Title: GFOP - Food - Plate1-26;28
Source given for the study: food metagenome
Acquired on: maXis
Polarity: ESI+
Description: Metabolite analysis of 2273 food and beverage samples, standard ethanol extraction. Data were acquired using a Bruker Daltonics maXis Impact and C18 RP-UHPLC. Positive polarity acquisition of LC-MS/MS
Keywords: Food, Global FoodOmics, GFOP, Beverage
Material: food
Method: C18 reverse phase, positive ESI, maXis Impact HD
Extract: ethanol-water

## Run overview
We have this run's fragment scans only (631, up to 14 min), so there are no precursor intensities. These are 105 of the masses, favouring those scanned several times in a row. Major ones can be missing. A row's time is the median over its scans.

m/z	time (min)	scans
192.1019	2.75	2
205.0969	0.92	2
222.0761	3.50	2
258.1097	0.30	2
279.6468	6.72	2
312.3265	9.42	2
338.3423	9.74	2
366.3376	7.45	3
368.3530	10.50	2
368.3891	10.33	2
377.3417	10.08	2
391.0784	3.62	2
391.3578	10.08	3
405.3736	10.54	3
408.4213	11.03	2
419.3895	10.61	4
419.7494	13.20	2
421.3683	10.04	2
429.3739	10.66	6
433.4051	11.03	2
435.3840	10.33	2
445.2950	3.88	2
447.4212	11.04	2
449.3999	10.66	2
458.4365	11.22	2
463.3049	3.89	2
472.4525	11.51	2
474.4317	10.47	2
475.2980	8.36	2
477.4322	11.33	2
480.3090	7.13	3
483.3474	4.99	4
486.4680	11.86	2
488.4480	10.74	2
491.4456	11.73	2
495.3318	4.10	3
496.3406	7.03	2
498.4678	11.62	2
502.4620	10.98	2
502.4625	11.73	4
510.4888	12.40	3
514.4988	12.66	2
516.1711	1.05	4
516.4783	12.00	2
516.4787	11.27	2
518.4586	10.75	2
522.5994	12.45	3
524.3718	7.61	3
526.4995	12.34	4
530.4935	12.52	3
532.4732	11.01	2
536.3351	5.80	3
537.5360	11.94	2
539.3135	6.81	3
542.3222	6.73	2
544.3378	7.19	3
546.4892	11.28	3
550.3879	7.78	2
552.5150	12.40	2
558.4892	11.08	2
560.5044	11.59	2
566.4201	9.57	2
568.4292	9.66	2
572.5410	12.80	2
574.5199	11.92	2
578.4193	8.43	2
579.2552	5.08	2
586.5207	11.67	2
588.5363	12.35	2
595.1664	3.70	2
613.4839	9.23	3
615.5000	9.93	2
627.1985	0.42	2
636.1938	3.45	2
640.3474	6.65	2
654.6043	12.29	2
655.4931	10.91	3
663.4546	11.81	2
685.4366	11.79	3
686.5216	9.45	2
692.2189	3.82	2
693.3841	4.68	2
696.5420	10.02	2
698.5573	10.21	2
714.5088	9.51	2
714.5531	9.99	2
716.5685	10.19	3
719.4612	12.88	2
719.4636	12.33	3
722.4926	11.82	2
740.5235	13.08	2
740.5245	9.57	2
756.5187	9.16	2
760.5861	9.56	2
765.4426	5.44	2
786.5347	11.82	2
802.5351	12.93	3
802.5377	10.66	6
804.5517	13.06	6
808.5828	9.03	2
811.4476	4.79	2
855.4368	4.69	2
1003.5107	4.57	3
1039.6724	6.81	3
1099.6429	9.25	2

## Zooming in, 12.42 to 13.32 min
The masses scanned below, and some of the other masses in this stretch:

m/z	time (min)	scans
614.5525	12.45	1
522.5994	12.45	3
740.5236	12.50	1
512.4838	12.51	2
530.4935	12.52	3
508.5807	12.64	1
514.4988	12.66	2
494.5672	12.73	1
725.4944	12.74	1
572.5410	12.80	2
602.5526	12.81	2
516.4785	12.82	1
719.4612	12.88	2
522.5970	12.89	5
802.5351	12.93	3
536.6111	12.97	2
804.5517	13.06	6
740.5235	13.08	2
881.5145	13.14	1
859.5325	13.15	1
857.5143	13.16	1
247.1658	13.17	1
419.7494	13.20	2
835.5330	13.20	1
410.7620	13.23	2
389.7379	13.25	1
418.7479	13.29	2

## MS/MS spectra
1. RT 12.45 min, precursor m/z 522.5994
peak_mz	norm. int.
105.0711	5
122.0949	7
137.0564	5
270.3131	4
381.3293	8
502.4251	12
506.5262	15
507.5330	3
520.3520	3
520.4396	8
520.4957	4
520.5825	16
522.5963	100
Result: Ion formula C36H76N+; adduct and structure open. This scan alone may not settle the call.

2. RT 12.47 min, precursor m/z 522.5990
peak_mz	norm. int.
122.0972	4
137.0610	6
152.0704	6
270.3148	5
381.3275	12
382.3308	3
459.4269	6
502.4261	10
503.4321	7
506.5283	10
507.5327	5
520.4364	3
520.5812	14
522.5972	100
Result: Ion formula C36H76N+; adduct and structure open. This scan alone may not settle the call.

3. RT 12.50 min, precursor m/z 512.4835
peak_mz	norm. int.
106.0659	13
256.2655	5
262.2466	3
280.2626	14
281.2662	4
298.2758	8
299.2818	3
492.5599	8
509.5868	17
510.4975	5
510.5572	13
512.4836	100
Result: Tentative composition C35H62NO+. Another ion of the same compound would help confirm this.

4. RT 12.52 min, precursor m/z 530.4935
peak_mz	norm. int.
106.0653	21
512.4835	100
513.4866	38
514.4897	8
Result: Likely formula C35H63NO2 ([M+H]+, ion C35H64NO2+). (p = 0.78).
Peak formulas, by exact mass: 106.0653 C7H8N+; 512.4835 C35H62NO+ (loss of H2O)

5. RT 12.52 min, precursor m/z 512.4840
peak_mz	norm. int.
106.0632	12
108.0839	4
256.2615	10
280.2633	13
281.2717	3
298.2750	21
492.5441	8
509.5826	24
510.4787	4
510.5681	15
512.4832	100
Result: Tentative composition C35H62NO+. Another ion of the same compound would help confirm this.

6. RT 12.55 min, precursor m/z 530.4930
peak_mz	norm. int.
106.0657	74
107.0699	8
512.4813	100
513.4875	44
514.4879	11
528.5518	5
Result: Likely formula C35H63NO2 ([M+H]+, ion C35H64NO2+). (p = 0.78).
Peak formulas, by exact mass: 106.0657 C7H8N+; 512.4813 C35H62NO+ (loss of H2O)

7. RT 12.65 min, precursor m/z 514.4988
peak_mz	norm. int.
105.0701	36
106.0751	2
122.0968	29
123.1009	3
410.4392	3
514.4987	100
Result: Candidate ion formulas, none certain: C35H64NO+ 0.89. Top candidate: [M+H]+ of C35H63NO. If C35H64NO+: peaks explained: 122.0968 C8H12N+, 105.0701 C8H9+. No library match.

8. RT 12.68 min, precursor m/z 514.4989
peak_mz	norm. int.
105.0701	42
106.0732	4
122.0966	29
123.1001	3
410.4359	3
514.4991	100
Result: Ion C35H64NO+; neutral C35H63NO, RDBE 5; structure open.
Peak formulas, by exact mass: 105.0701 C8H9+; 122.0966 C8H12N+; 410.4359 C27H56NO+ (loss of C8H8); 514.4991 precursor

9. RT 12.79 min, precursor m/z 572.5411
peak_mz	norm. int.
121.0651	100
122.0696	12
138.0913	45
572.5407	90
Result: [M+H]+ of C38H69NO2; probably N-[2-(4-hydroxyphenyl)ethyl]triacontanamide, CCCCCCCCCCCCCCCCCCCCCCCCCCCCCC(=O)NCCc1ccc(O)cc1 or a near isomer. (p = 0.85). Class: Phenols.
Peak formulas, by exact mass: 121.0651 C8H9O+; 138.0913 C8H12NO+; 572.5407 precursor
Ranked candidates for C38H69NO2 [M+H]+: 0.21 N-[2-(4-hydroxyphenyl)ethyl]triacontanamide, CCCCCCCCCCCCCCCCCCCCCCCCCCCCCC(=O)NCCc1ccc(O)cc1; 0.79 other

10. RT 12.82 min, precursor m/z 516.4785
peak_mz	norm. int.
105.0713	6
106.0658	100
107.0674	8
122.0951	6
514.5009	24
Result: Tentative composition C34H62NO2+. (p = 0.72).
Peak formulas, by exact mass: 106.0658 C7H8N+

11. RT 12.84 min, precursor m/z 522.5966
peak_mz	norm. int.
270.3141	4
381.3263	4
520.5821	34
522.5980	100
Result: Ion formula C36H76N+; adduct and structure open.

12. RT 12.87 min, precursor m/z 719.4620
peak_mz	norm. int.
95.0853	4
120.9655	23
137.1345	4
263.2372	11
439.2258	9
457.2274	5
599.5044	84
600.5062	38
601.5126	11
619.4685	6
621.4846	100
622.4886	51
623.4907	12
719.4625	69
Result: A weak lead: PA 36:4, C39H69O8P, [M+Na]+. (p = 0.55).
Peak formulas, by exact mass: 95.0853 C7H11+; 263.2372 C18H31O+; 439.2258 C23H36O6P+; 599.5044 C37H68NaO4+ (loss of C2HO4P); 621.4846 C39H66NaO4+ (loss of H3PO4); 719.4625 precursor

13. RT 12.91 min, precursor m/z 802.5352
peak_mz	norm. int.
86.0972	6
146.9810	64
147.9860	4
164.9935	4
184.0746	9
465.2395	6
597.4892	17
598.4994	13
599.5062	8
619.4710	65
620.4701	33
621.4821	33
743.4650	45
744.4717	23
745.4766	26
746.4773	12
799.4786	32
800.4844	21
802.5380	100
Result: Lipid PC 36:5 (C44H78NO8P, [M+Na]+); chains and positions are not fixed. (p = 0.96).
Peak formulas, by exact mass: 86.0972 C5H12N+; 146.9810 C2H5NaO4P+; 164.9935 C2H7NaO5P+; 597.4892 C39H65O4+; 743.4650 C41H69NaO8P+ (loss of C3H9N); 744.4717 C41H70NaO8P+•; 745.4766 C41H71NaO8P+ (loss of C3H7N); 802.5380 precursor

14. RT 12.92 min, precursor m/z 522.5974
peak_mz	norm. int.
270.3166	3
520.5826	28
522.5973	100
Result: Ion formula C36H76N+; adduct and structure open.

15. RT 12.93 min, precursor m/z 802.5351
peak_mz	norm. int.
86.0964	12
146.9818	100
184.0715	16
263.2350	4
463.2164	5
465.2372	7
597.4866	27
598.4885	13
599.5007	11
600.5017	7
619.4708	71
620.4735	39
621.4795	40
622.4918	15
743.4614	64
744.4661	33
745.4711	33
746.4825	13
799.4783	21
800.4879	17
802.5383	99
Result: Lipid PC 36:5 (C44H78NO8P, [M+Na]+); chains and positions are not fixed. (p = 0.96).
Peak formulas, by exact mass: 86.0964 C5H12N+; 146.9818 C2H5NaO4P+; 263.2350 C16H32NaO+; 465.2372 C23H39NaO6P+; 599.5007 C37H68NaO4+; 622.4918 C35H70NNaO4P+ (loss of C9H8O4); 743.4614 C41H69NaO8P+ (loss of C3H9N); 802.5383 precursor

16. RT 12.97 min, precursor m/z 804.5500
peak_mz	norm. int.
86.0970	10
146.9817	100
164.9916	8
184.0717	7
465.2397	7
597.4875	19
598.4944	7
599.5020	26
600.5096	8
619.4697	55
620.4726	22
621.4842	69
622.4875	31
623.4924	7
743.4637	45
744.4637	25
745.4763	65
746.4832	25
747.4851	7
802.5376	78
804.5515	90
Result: A weak lead: PC 36:4, C44H80NO8P, [M+Na]+. (p = 0.62).
Peak formulas, by exact mass: 86.0970 C5H12N+; 146.9817 C2H5NaO4P+; 164.9916 C2H7NaO5P+; 745.4763 C41H71NaO8P+ (loss of C3H9N); 746.4832 C41H72NaO8P+•; 804.5515 precursor

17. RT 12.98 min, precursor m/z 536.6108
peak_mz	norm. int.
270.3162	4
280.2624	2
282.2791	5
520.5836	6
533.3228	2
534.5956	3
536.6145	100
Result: Tentative composition C37H78N+. This scan alone may not settle the call.

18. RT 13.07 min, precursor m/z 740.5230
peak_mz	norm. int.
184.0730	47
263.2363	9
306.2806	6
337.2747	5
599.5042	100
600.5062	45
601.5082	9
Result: Ion formula C41H75NO8P+; adduct and structure open. (p = 1.00). Class: Glycerophospholipids.
Peak formulas, by exact mass: 184.0730 C5H15NO4P+; 263.2363 C18H31O+; 306.2806 C20H36NO+; 337.2747 C21H37O3+; 599.5042 C39H67O4+ (loss of C2H8NO4P)

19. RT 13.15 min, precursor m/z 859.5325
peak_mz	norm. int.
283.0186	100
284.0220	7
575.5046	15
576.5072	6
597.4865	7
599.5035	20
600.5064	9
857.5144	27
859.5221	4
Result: Likely formula C43H81O13P ([M+Na]+, ion C43H81NaO13P+). (p = 0.88). Class: Glycerophospholipids. This scan alone may not settle the call.
Peak formulas, by exact mass: 283.0186 C6H13NaO9P+; 575.5046 C37H67O4+; 859.5221 precursor

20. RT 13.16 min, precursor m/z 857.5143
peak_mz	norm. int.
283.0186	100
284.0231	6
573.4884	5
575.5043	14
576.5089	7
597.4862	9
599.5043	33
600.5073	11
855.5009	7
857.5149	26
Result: Lipid PI 34:2 (C43H79O13P, [M+Na]+); chains and positions are not fixed. (p = 0.98).
Peak formulas, by exact mass: 283.0186 C6H13NaO9P+; 857.5149 precursor

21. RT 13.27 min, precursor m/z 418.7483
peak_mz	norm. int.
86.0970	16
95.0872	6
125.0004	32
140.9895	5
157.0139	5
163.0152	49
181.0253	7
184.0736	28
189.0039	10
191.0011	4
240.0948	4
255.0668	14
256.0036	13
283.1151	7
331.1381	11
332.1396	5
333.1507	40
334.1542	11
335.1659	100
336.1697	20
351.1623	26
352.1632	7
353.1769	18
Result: By mass alone: 157.0139 C6H5O5+, 86.0970 C5H12N+. No confident formula. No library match.

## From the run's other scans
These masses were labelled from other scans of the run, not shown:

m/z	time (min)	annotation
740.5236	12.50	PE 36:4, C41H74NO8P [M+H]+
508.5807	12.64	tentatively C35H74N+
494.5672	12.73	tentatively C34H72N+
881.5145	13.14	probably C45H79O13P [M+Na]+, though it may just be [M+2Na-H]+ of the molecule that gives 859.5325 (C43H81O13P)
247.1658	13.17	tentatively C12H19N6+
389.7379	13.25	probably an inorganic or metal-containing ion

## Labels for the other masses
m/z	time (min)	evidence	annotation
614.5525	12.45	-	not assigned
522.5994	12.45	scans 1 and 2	probably C36H76N+
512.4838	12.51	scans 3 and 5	tentatively C35H62NO+
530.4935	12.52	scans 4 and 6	probably C35H63NO2 [M+H]+
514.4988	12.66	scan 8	C35H64NO+
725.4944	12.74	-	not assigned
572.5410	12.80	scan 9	likely N-[2-(4-hydroxyphenyl)ethyl]triacontanamide or an isomer, C38H69NO2 [M+H]+
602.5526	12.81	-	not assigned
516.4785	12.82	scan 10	tentatively C34H62NO2+
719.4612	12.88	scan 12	tentatively PA 36:4, C39H69O8P [M+Na]+
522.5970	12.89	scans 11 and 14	probably C36H76N+
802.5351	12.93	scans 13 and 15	PC 36:5, C44H78NO8P [M+Na]+
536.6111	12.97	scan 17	tentatively C37H78N+
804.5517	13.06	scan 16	tentatively PC 36:4, C44H80NO8P [M+Na]+
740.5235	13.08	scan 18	C41H75NO8P+
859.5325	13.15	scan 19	probably C43H81O13P [M+Na]+
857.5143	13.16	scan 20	PI 34:2, C43H79O13P [M+Na]+
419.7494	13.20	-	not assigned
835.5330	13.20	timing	probably [M+H]+ of the molecule that gives 857.5143 (PI 34:2)
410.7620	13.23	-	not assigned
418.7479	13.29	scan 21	not assigned

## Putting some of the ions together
- At 13.16 min, 2 masses probably come from one molecule, PI 34:2 (C43H79O13P): 857.5143 [M+Na]+ and 835.5330 [M+H]+.